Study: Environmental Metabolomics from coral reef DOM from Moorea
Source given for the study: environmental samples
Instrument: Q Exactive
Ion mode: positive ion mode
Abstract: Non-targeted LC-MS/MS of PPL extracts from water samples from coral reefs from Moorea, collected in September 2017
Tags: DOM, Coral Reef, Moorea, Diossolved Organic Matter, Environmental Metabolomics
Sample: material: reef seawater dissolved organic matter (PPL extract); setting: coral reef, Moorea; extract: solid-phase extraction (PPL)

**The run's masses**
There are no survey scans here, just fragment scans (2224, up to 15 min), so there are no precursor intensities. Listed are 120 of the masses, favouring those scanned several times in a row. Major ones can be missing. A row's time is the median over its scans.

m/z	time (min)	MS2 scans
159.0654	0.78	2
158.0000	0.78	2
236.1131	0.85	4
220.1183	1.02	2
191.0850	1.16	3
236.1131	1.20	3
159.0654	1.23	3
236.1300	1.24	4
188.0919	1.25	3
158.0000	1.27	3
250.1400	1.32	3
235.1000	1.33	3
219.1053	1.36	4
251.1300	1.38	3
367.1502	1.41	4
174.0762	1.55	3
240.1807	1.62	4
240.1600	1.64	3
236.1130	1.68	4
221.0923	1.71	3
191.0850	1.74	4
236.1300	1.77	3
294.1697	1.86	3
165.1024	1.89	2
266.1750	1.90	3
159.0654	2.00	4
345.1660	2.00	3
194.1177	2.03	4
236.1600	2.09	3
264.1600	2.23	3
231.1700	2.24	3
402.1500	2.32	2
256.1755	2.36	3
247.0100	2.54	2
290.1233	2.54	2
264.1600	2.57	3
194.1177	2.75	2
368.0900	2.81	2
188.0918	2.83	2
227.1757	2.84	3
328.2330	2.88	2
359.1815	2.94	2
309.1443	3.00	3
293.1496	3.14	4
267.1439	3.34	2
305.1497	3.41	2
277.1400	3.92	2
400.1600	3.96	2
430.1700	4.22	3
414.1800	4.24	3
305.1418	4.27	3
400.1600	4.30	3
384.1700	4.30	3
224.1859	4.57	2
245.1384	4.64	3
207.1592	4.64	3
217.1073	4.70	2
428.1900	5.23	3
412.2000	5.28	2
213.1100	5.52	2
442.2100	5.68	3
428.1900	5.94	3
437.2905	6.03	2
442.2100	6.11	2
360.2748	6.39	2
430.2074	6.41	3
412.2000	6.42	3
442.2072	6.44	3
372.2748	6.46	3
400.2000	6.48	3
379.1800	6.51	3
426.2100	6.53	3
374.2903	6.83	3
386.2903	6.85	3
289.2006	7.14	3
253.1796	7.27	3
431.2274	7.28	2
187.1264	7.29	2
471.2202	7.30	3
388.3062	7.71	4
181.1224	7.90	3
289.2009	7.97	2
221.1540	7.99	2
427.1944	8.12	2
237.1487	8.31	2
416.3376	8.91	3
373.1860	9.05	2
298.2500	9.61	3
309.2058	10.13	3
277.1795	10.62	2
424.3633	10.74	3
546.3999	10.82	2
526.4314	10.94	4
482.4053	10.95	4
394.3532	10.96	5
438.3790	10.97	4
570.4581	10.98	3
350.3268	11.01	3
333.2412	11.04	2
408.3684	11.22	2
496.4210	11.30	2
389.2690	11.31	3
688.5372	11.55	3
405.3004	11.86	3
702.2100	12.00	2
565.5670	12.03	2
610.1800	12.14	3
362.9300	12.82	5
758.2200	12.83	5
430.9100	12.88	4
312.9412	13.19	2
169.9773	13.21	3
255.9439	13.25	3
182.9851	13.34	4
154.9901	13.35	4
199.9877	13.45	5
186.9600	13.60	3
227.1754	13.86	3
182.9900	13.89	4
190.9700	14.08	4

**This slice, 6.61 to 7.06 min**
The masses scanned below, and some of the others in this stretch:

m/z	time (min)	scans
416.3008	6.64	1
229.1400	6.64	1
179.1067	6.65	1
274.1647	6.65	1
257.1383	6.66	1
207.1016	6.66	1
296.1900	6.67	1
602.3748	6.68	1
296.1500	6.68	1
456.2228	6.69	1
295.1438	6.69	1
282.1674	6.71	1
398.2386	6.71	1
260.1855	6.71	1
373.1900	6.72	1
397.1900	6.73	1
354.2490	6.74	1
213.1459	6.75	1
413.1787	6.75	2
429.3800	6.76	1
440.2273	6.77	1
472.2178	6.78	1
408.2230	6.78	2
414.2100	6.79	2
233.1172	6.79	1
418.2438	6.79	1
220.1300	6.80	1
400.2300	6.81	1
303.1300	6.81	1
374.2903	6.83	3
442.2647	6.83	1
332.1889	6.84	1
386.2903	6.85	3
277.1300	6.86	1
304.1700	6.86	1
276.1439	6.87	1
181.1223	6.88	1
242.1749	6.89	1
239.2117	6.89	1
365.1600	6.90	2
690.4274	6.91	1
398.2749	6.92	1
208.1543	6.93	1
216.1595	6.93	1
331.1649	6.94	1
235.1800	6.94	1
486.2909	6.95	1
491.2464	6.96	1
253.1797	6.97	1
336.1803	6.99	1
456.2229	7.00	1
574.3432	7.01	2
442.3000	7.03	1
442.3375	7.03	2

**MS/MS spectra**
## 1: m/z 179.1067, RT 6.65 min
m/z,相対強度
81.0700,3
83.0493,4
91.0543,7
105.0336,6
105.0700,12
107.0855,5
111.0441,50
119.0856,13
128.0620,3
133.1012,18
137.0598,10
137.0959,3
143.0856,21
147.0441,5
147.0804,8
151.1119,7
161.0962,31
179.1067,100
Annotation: Composition C11H15O2+; not identified further. Confidence 1.00.
Peak assignments: 179.1067 = C11H15O2+ precursor; 161.0962 = C11H13O+; 151.1119 = C10H15O+; 147.0804 = C10H11O+; 143.0856 = C11H11+; 137.0959 = C9H13O+; 137.0598 = C8H9O2+; 133.1012 = C10H13+; 119.0856 = C9H11+; 111.0441 = C6H7O2+; 107.0855 = C8H11+; 105.0700 = C8H9+; 105.0336 = C7H5O+; 91.0543 = C7H7+; 83.0493 = C5H7O+; 81.0700 = C6H9+

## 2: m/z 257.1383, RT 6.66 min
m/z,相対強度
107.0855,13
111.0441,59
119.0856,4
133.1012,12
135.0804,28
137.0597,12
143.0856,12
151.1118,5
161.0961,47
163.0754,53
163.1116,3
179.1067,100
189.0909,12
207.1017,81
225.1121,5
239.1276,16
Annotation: Composition C13H21O5+; not identified further. Confidence 1.00.
Peak assignments: 239.1276 = C13H19O4+; 225.1121 = C12H17O4+; 207.1017 = C12H15O3+; 189.0909 = C12H13O2+; 179.1067 = C11H15O2+; 163.0754 = C10H11O2+; 161.0961 = C11H13O+; 151.1118 = C10H15O+; 143.0856 = C11H11+; 137.0597 = C8H9O2+; 135.0804 = C9H11O+; 133.1012 = C10H13+; 111.0441 = C6H7O2+; 107.0855 = C8H11+

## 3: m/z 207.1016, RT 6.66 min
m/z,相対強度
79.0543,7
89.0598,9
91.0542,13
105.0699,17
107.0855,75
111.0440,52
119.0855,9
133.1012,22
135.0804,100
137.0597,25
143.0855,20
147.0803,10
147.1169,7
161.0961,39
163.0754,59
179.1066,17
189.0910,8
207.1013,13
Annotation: Composition C12H15O3+; not identified further. Confidence 1.00.
Peak assignments: 207.1013 = C12H15O3+ precursor; 189.0910 = C12H13O2+; 179.1066 = C11H15O2+; 163.0754 = C10H11O2+; 161.0961 = C11H13O+; 147.0803 = C10H11O+; 143.0855 = C11H11+; 137.0597 = C8H9O2+; 135.0804 = C9H11O+; 133.1012 = C10H13+; 119.0855 = C9H11+; 111.0440 = C6H7O2+; 107.0855 = C8H11+; 105.0699 = C8H9+; 91.0542 = C7H7+; 79.0543 = C6H7+

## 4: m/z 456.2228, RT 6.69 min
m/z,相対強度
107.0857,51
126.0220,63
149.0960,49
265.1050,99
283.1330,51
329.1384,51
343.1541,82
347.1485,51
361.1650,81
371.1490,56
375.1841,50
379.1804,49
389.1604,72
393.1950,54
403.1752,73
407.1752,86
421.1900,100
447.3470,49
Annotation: Ion C22H34NO9+, likely [M+NH4]+ of C22H30O9; structure open. Confidence 0.93.
Peak assignments: 403.1752 = C22H27O7+; 389.1604 = C21H25O7+; 371.1490 = C21H23O6+; 361.1650 = C20H25O6+; 347.1485 = C19H23O6+; 343.1541 = C20H23O5+; 329.1384 = C19H21O5+; 149.0960 = C10H13O+; 107.0857 = C8H11+

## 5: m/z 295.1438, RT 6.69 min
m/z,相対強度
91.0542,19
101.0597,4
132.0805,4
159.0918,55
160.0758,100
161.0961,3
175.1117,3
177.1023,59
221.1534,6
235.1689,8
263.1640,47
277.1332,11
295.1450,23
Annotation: Ion C18H19N2O2+, likely [M+H]+ of C18H18N2O2; structure open. Confidence 0.97.
Candidates for C18H18N2O2 [M+H]+, with the chance of each: O=C(Cc1ccccc1)NCCc1c[nH]c2ccc(O)cc12 (in silico), p=0.06; N-[2-(2-oxo-1,3-dihydroindol-3-yl)ethyl]-2-phenylacetamide, O=C(Cc1ccccc1)NCCC1C(=O)Nc2ccccc21, p=0.04; not listed, p=0.90
Peak assignments: 295.1450 = C18H19N2O2+ precursor; 277.1332 = C18H17N2O+; 177.1023 = C10H13N2O+; 160.0758 = C10H10NO+; 159.0918 = C10H11N2+; 132.0805 = C9H10N+; 91.0542 = C7H7+

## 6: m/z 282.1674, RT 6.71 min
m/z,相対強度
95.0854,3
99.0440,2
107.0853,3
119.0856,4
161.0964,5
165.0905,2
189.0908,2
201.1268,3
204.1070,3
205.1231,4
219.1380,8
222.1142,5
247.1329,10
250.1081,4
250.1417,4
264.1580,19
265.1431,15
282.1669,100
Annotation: Composition C13H25NNaO4+; not identified further. This ion alone may not settle the call. Confidence 0.91.
Peak assignments: 282.1669 = C13H25NNaO4+ precursor; 264.1580 = C13H23NNaO3+; 250.1417 = C12H21NNaO3+; 205.1231 = C13H17O2+; 165.0905 = C10H13O2+; 161.0964 = C11H13O+; 119.0856 = C9H11+; 107.0853 = C8H11+; 99.0440 = C5H7O2+; 95.0854 = C7H11+

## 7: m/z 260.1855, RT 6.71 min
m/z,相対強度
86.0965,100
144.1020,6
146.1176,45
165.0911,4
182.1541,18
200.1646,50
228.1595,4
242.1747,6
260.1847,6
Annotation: Composition C13H26NO4+; not identified further. Confidence 1.00. Likely class: Carboxylic acids and derivatives.
Peak assignments: 260.1847 = C13H26NO4+ precursor; 242.1747 = C13H24NO3+; 228.1595 = C12H22NO3+; 200.1646 = C11H22NO2+; 182.1541 = C11H20NO+; 165.0911 = C10H13O2+; 146.1176 = C7H16NO2+; 144.1020 = C7H14NO2+; 86.0965 = C5H12N+

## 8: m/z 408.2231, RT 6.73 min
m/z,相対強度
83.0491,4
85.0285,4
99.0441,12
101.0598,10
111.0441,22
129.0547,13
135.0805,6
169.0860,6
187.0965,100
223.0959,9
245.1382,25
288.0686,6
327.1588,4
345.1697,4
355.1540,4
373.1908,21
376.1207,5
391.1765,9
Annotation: Ion C18H34NO9+, likely [M+NH4]+ of C18H30O9; structure open. Confidence 0.95. Likely class: Carboxylic acids and derivatives.
Candidates for C18H30O9 [M+NH4]+, with the chance of each: CC(COC(=O)CCCCC(=O)O)OCC(C)OC(=O)CCCCC(=O)O, p=0.19; CC(COCC(C)OC(=O)CCCCC(=O)O)OC(=O)CCCCC(=O)O (in silico), p=0.08; not listed, p=0.73
Peak assignments: 245.1382 = C12H21O5+; 223.0959 = C12H15O4+; 187.0965 = C9H15O4+; 169.0860 = C9H13O3+; 135.0805 = C9H11O+; 129.0547 = C6H9O3+; 111.0441 = C6H7O2+; 101.0598 = C5H9O2+; 99.0441 = C5H7O2+; 85.0285 = C4H5O2+

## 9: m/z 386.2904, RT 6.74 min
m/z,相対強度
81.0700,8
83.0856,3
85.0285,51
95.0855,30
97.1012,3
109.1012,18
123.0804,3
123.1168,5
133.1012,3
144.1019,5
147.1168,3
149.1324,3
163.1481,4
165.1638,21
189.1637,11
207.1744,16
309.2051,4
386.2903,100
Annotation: [M+H]+ of CAR 14:1;O, C21H39NO5 (rule-based lipid annotation).
Peak assignments: 386.2903 = C21H40NO5+ precursor; 309.2051 = C18H29O4+; 207.1744 = C14H23O+; 189.1637 = C14H21+; 165.1638 = C12H21+; 163.1481 = C12H19+; 149.1324 = C11H17+; 147.1168 = C11H15+; 144.1019 = C7H14NO2+; 133.1012 = C10H13+; 123.1168 = C9H15+; 123.0804 = C8H11O+; 109.1012 = C8H13+; 97.1012 = C7H13+; 95.0855 = C7H11+; 85.0285 = C4H5O2+; 83.0856 = C6H11+; 81.0700 = C6H9+

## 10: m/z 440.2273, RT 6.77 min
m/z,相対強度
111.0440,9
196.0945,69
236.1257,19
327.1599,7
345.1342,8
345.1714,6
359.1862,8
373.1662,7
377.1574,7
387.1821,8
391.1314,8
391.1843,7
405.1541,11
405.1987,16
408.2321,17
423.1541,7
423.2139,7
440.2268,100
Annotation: Ion C22H34NO8+, likely [M+NH4]+ of C22H30O8; structure open. A better scan would help confirm this. Confidence 0.92.
Peak assignments: 440.2268 = C22H34NO8+ precursor; 373.1662 = C21H25O6+; 359.1862 = C21H27O5+; 345.1342 = C19H21O6+; 327.1599 = C20H23O4+; 111.0440 = C6H7O2+

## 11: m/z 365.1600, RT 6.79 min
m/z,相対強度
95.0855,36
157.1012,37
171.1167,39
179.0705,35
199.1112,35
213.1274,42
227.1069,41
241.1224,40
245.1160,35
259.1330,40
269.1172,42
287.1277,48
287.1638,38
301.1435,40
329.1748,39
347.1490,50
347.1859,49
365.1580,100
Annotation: Ion C19H25O7+, likely [M+H]+ of C19H24O7; structure open. Confidence 0.87.
Peak assignments: 365.1580 = C19H25O7+ precursor; 347.1490 = C19H23O6+; 301.1435 = C18H21O4+; 287.1638 = C18H23O3+; 287.1277 = C17H19O4+; 269.1172 = C17H17O3+; 259.1330 = C16H19O3+; 241.1224 = C16H17O2+; 227.1069 = C15H15O2+; 213.1274 = C15H17O+; 199.1112 = C14H15O+; 179.0705 = C10H11O3+; 171.1167 = C13H15+; 157.1012 = C12H13+; 95.0855 = C7H11+

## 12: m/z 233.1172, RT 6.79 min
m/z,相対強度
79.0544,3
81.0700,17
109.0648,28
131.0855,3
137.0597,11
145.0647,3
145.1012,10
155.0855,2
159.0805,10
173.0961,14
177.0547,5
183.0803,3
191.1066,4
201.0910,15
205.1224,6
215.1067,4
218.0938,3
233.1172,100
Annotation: Composition C14H17O3+; not identified further. Confidence 1.00.
Peak assignments: 233.1172 = C14H17O3+ precursor; 215.1067 = C14H15O2+; 205.1224 = C13H17O2+; 201.0910 = C13H13O2+; 191.1066 = C12H15O2+; 183.0803 = C13H11O+; 177.0547 = C10H9O3+; 173.0961 = C12H13O+; 159.0805 = C11H11O+; 155.0855 = C12H11+; 145.1012 = C11H13+; 145.0647 = C10H9O+; 137.0597 = C8H9O2+; 131.0855 = C10H11+; 109.0648 = C7H9O+; 81.0700 = C6H9+; 79.0544 = C6H7+

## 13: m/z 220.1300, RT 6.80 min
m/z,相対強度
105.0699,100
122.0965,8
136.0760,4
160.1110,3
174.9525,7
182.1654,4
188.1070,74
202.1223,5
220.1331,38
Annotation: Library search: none. No confident formula. Low-mass fragments fit 122.0965 C8H12N+.

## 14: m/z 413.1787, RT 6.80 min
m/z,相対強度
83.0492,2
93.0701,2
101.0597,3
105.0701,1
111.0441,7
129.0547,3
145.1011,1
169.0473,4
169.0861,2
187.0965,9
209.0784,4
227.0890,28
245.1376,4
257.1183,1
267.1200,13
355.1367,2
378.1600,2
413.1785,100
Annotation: Appears at about the same time as scan 8, and together they fit one molecule, C18H30O9, as [M+NH4]+ there and [M+Na]+ here. So this ion is probably C18H30NaO9+.
Peak assignments: 413.1785 = C18H30NaO9+ precursor; 355.1367 = C15H24NaO8+; 267.1200 = C12H20NaO5+; 257.1183 = C16H17O3+; 245.1376 = C12H21O5+; 227.0890 = C9H16NaO5+; 209.0784 = C9H14NaO4+; 187.0965 = C9H15O4+; 169.0861 = C9H13O3+; 169.0473 = C6H10NaO4+; 145.1011 = C11H13+; 129.0547 = C6H9O3+; 111.0441 = C6H7O2+; 105.0701 = C8H9+; 101.0597 = C5H9O2+; 93.0701 = C7H9+; 83.0492 = C5H7O+

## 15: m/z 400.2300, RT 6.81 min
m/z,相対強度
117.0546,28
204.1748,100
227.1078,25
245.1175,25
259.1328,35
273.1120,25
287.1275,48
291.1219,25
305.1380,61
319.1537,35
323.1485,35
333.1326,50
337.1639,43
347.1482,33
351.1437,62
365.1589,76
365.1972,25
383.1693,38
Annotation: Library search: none. No confident formula. Low-mass fragments fit 117.0546 C5H9O3+.

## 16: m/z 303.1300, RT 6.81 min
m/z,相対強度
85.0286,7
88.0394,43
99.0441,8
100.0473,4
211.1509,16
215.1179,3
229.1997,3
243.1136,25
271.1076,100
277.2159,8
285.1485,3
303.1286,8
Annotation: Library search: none. No confident formula. Low-mass fragments fit 99.0441 C5H7O2+, 88.0394 C3H6NO2+, 85.0286 C4H5O2+.

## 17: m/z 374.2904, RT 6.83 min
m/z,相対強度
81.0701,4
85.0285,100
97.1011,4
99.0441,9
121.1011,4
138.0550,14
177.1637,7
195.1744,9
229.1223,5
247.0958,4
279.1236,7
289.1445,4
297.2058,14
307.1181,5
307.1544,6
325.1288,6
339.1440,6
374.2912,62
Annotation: acylcarnitine; CAR 13:0;O; C20H39NO5; [M+H]+.
Peak assignments: 374.2912 = C20H40NO5+ precursor; 297.2058 = C17H29O4+; 195.1744 = C13H23O+; 177.1637 = C13H21+; 138.0550 = C7H8NO2+; 121.1011 = C9H13+; 99.0441 = C5H7O2+; 97.1011 = C7H13+; 85.0285 = C4H5O2+; 81.0701 = C6H9+

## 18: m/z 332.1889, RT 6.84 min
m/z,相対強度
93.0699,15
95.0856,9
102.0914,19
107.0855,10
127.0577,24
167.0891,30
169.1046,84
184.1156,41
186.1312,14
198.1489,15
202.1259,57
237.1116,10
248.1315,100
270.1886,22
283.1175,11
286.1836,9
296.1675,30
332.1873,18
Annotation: Ion C16H30NO4S+, likely [M+H]+ of C16H29NO4S; structure open. Confidence 0.87.
Peak assignments: 332.1873 = C16H30NO4S+ precursor; 296.1675 = C16H26NO2S+; 286.1836 = C15H28NO2S+; 270.1886 = C15H28NOS+; 248.1315 = C11H22NO3S+; 202.1259 = C10H20NOS+; 198.1489 = C11H20NO2+; 186.1312 = C10H20NS+; 184.1156 = C10H18NS+; 169.1046 = C10H17S+; 167.0891 = C10H15S+; 127.0577 = C7H11S+; 107.0855 = C8H11+; 102.0914 = C5H12NO+; 95.0856 = C7H11+; 93.0699 = C7H9+

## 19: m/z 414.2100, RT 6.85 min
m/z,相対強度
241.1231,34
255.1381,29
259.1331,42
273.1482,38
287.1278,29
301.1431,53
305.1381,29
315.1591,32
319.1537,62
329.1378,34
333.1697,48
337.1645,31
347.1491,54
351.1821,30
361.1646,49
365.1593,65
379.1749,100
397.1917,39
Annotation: Ion C20H32NO8+, likely [M+NH4]+ of C20H28O8; structure open. Confidence 0.96.
Peak assignments: 379.1749 = C20H27O7+; 365.1593 = C19H25O7+; 361.1646 = C20H25O6+; 347.1491 = C19H23O6+; 337.1645 = C18H25O6+; 333.1697 = C19H25O5+; 329.1378 = C19H21O5+; 319.1537 = C18H23O5+; 315.1591 = C19H23O4+; 305.1381 = C17H21O5+; 301.1431 = C18H21O4+; 287.1278 = C17H19O4+; 273.1482 = C17H21O3+; 255.1381 = C17H19O2+

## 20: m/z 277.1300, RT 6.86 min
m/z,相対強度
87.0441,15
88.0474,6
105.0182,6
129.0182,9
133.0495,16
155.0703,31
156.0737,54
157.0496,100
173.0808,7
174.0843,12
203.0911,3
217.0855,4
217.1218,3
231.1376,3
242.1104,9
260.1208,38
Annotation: Tentatively Triethyl citrate, CCOC(=O)CC(O)(CC(=O)OCC)C(=O)OCC or a related isomer (C12H20O7, [M+H]+). Confidence 0.59.
Candidates for C12H20O7 [M+H]+, with the chance of each: Triethyl citrate, CCOC(=O)CC(O)(CC(=O)OCC)C(=O)OCC, p=0.20; not listed, p=0.80
Peak assignments: 173.0808 = C8H13O4+; 157.0496 = C7H9O4+; 155.0703 = C8H11O3+; 133.0495 = C5H9O4+; 129.0182 = C5H5O4+; 105.0182 = C3H5O4+; 87.0441 = C4H7O2+

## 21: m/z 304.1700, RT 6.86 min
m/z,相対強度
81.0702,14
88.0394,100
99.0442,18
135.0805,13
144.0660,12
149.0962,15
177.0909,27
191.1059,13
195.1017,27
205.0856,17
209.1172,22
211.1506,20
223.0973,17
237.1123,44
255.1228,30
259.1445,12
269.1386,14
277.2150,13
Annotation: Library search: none. No confident formula. Low-mass fragments fit 144.0660 C6H10NO3+, 99.0442 C5H7O2+, 88.0394 C3H6NO2+, 81.0702 C6H9+.

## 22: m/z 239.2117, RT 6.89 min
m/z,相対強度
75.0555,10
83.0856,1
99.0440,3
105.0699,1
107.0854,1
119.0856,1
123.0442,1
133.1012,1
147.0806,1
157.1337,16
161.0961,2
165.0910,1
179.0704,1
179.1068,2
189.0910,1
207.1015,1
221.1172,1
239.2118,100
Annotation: Best ion formula, uncertain: C14H27N2O+. A better scan would help confirm this. Confidence 0.71.
Peak assignments: 239.2118 = C14H27N2O+ precursor; 157.1337 = C8H17N2O+; 119.0856 = C9H11+; 105.0699 = C8H9+; 83.0856 = C6H11+; 75.0555 = C2H7N2O+

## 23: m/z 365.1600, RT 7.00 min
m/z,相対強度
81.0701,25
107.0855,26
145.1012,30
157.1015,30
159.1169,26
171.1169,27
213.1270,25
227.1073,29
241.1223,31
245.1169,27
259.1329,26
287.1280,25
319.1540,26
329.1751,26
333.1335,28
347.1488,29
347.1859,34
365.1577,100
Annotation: Ion C19H25O7+, likely [M+H]+ of C19H24O7; structure open. Confidence 0.71.
Candidates for C19H24O7 [M+H]+, with the chance of each: Nagilactone B, CC(C)c1oc(=O)cc2c1C(O)C1OC(=O)C3(C)CC(O)C(O)C2(C)C13, p=0.07; COC(=O)C1C2C(C)C(=O)OC2(CCC(=O)O)C2CCC3CC12CC3=O, p=0.06; COC(=O)C1C2C3(C)CC(O)C(O)C2(OC3=O)C2CCC3CC12CC3=O, p=0.06; not listed, p=0.81
Peak assignments: 365.1577 = C19H25O7+ precursor; 347.1488 = C19H23O6+; 333.1335 = C18H21O6+; 319.1540 = C18H23O5+; 287.1280 = C17H19O4+; 259.1329 = C16H19O3+; 245.1169 = C15H17O3+; 241.1223 = C16H17O2+; 227.1073 = C15H15O2+; 213.1270 = C15H17O+; 171.1169 = C13H15+; 159.1169 = C12H15+; 157.1015 = C12H13+; 145.1012 = C11H13+; 107.0855 = C8H11+; 81.0701 = C6H9+

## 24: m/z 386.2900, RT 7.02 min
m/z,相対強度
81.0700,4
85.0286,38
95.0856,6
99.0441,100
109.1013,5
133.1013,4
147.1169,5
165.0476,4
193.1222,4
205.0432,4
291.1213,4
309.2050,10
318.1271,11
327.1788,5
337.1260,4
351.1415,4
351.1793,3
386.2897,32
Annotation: Composition C21H40NO5+; not identified further. Confidence 0.99.
Peak assignments: 386.2897 = C21H40NO5+ precursor; 309.2050 = C18H29O4+; 147.1169 = C11H15+; 133.1013 = C10H13+; 109.1013 = C8H13+; 99.0441 = C5H7O2+; 95.0856 = C7H11+; 85.0286 = C4H5O2+

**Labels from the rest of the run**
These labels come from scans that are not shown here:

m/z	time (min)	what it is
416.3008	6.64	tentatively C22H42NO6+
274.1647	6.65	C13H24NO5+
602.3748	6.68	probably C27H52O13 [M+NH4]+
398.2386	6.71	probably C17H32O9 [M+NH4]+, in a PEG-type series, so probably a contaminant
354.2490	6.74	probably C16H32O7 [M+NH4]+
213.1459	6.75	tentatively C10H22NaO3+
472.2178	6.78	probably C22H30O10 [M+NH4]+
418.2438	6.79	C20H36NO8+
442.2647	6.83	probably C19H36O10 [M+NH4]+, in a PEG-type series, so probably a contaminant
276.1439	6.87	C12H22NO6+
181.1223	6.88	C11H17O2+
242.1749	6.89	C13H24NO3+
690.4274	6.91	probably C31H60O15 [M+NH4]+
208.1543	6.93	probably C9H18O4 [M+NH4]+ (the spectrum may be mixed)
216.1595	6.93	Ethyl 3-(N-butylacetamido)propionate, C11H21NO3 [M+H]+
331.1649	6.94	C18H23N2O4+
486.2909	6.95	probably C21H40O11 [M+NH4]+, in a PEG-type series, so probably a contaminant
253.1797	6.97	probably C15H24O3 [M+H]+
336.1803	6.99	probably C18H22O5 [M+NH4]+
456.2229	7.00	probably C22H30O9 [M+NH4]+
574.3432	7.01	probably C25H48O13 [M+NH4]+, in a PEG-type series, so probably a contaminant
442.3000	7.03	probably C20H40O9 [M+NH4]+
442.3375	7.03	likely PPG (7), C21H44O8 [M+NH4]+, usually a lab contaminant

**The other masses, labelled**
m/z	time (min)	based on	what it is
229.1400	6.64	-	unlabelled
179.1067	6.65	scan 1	C11H15O2+
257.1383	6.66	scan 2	C13H21O5+
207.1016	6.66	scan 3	C12H15O3+
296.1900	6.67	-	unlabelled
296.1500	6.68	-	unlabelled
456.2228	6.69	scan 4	probably C22H30O9 [M+NH4]+
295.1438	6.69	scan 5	probably C18H18N2O2 [M+H]+
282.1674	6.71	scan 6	probably C13H25NNaO4+
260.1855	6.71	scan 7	C13H26NO4+
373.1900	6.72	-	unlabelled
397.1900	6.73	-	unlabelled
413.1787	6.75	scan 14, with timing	probably [M+Na]+ of the molecule that gives 408.2230 (C18H30O9)
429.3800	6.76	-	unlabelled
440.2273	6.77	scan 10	probably C22H30O8 [M+NH4]+
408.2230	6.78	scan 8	probably C18H30O9 [M+NH4]+
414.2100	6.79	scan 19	probably C20H28O8 [M+NH4]+
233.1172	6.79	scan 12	C14H17O3+
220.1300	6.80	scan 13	unlabelled
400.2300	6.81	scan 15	unlabelled
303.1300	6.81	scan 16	unlabelled
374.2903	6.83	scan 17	CAR 13:0;O, C20H39NO5 [M+H]+
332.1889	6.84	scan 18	probably C16H29NO4S [M+H]+
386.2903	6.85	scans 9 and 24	CAR 14:1;O, C21H39NO5 [M+H]+
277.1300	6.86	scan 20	tentatively Triethyl citrate or an isomer, C12H20O7 [M+H]+, usually a lab contaminant
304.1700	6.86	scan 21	unlabelled
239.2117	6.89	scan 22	tentatively C14H27N2O+
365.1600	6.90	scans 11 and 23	probably C19H24O7 [M+H]+
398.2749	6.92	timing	probably [2M+NH4]+ of the molecule that gives 208.1543 (C9H18O4)
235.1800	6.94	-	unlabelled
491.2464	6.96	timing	probably [M+Na]+ of the molecule that gives 486.2909 (C21H40O11), in a PEG-type series, so probably a contaminant

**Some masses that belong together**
- At 6.78 min, 2 masses probably come from one molecule, C18H30O9: 408.2230 [M+NH4]+ and 413.1787 [M+Na]+.
- At 6.93 min, 2 masses probably come from one molecule, C9H18O4: 208.1543 [M+NH4]+ and 398.2749 [2M+NH4]+.
- At 6.95 min, 2 masses probably come from one molecule, C21H40O11, in a PEG-type series, so probably a contaminant: 486.2909 [M+NH4]+ and 491.2464 [M+Na]+.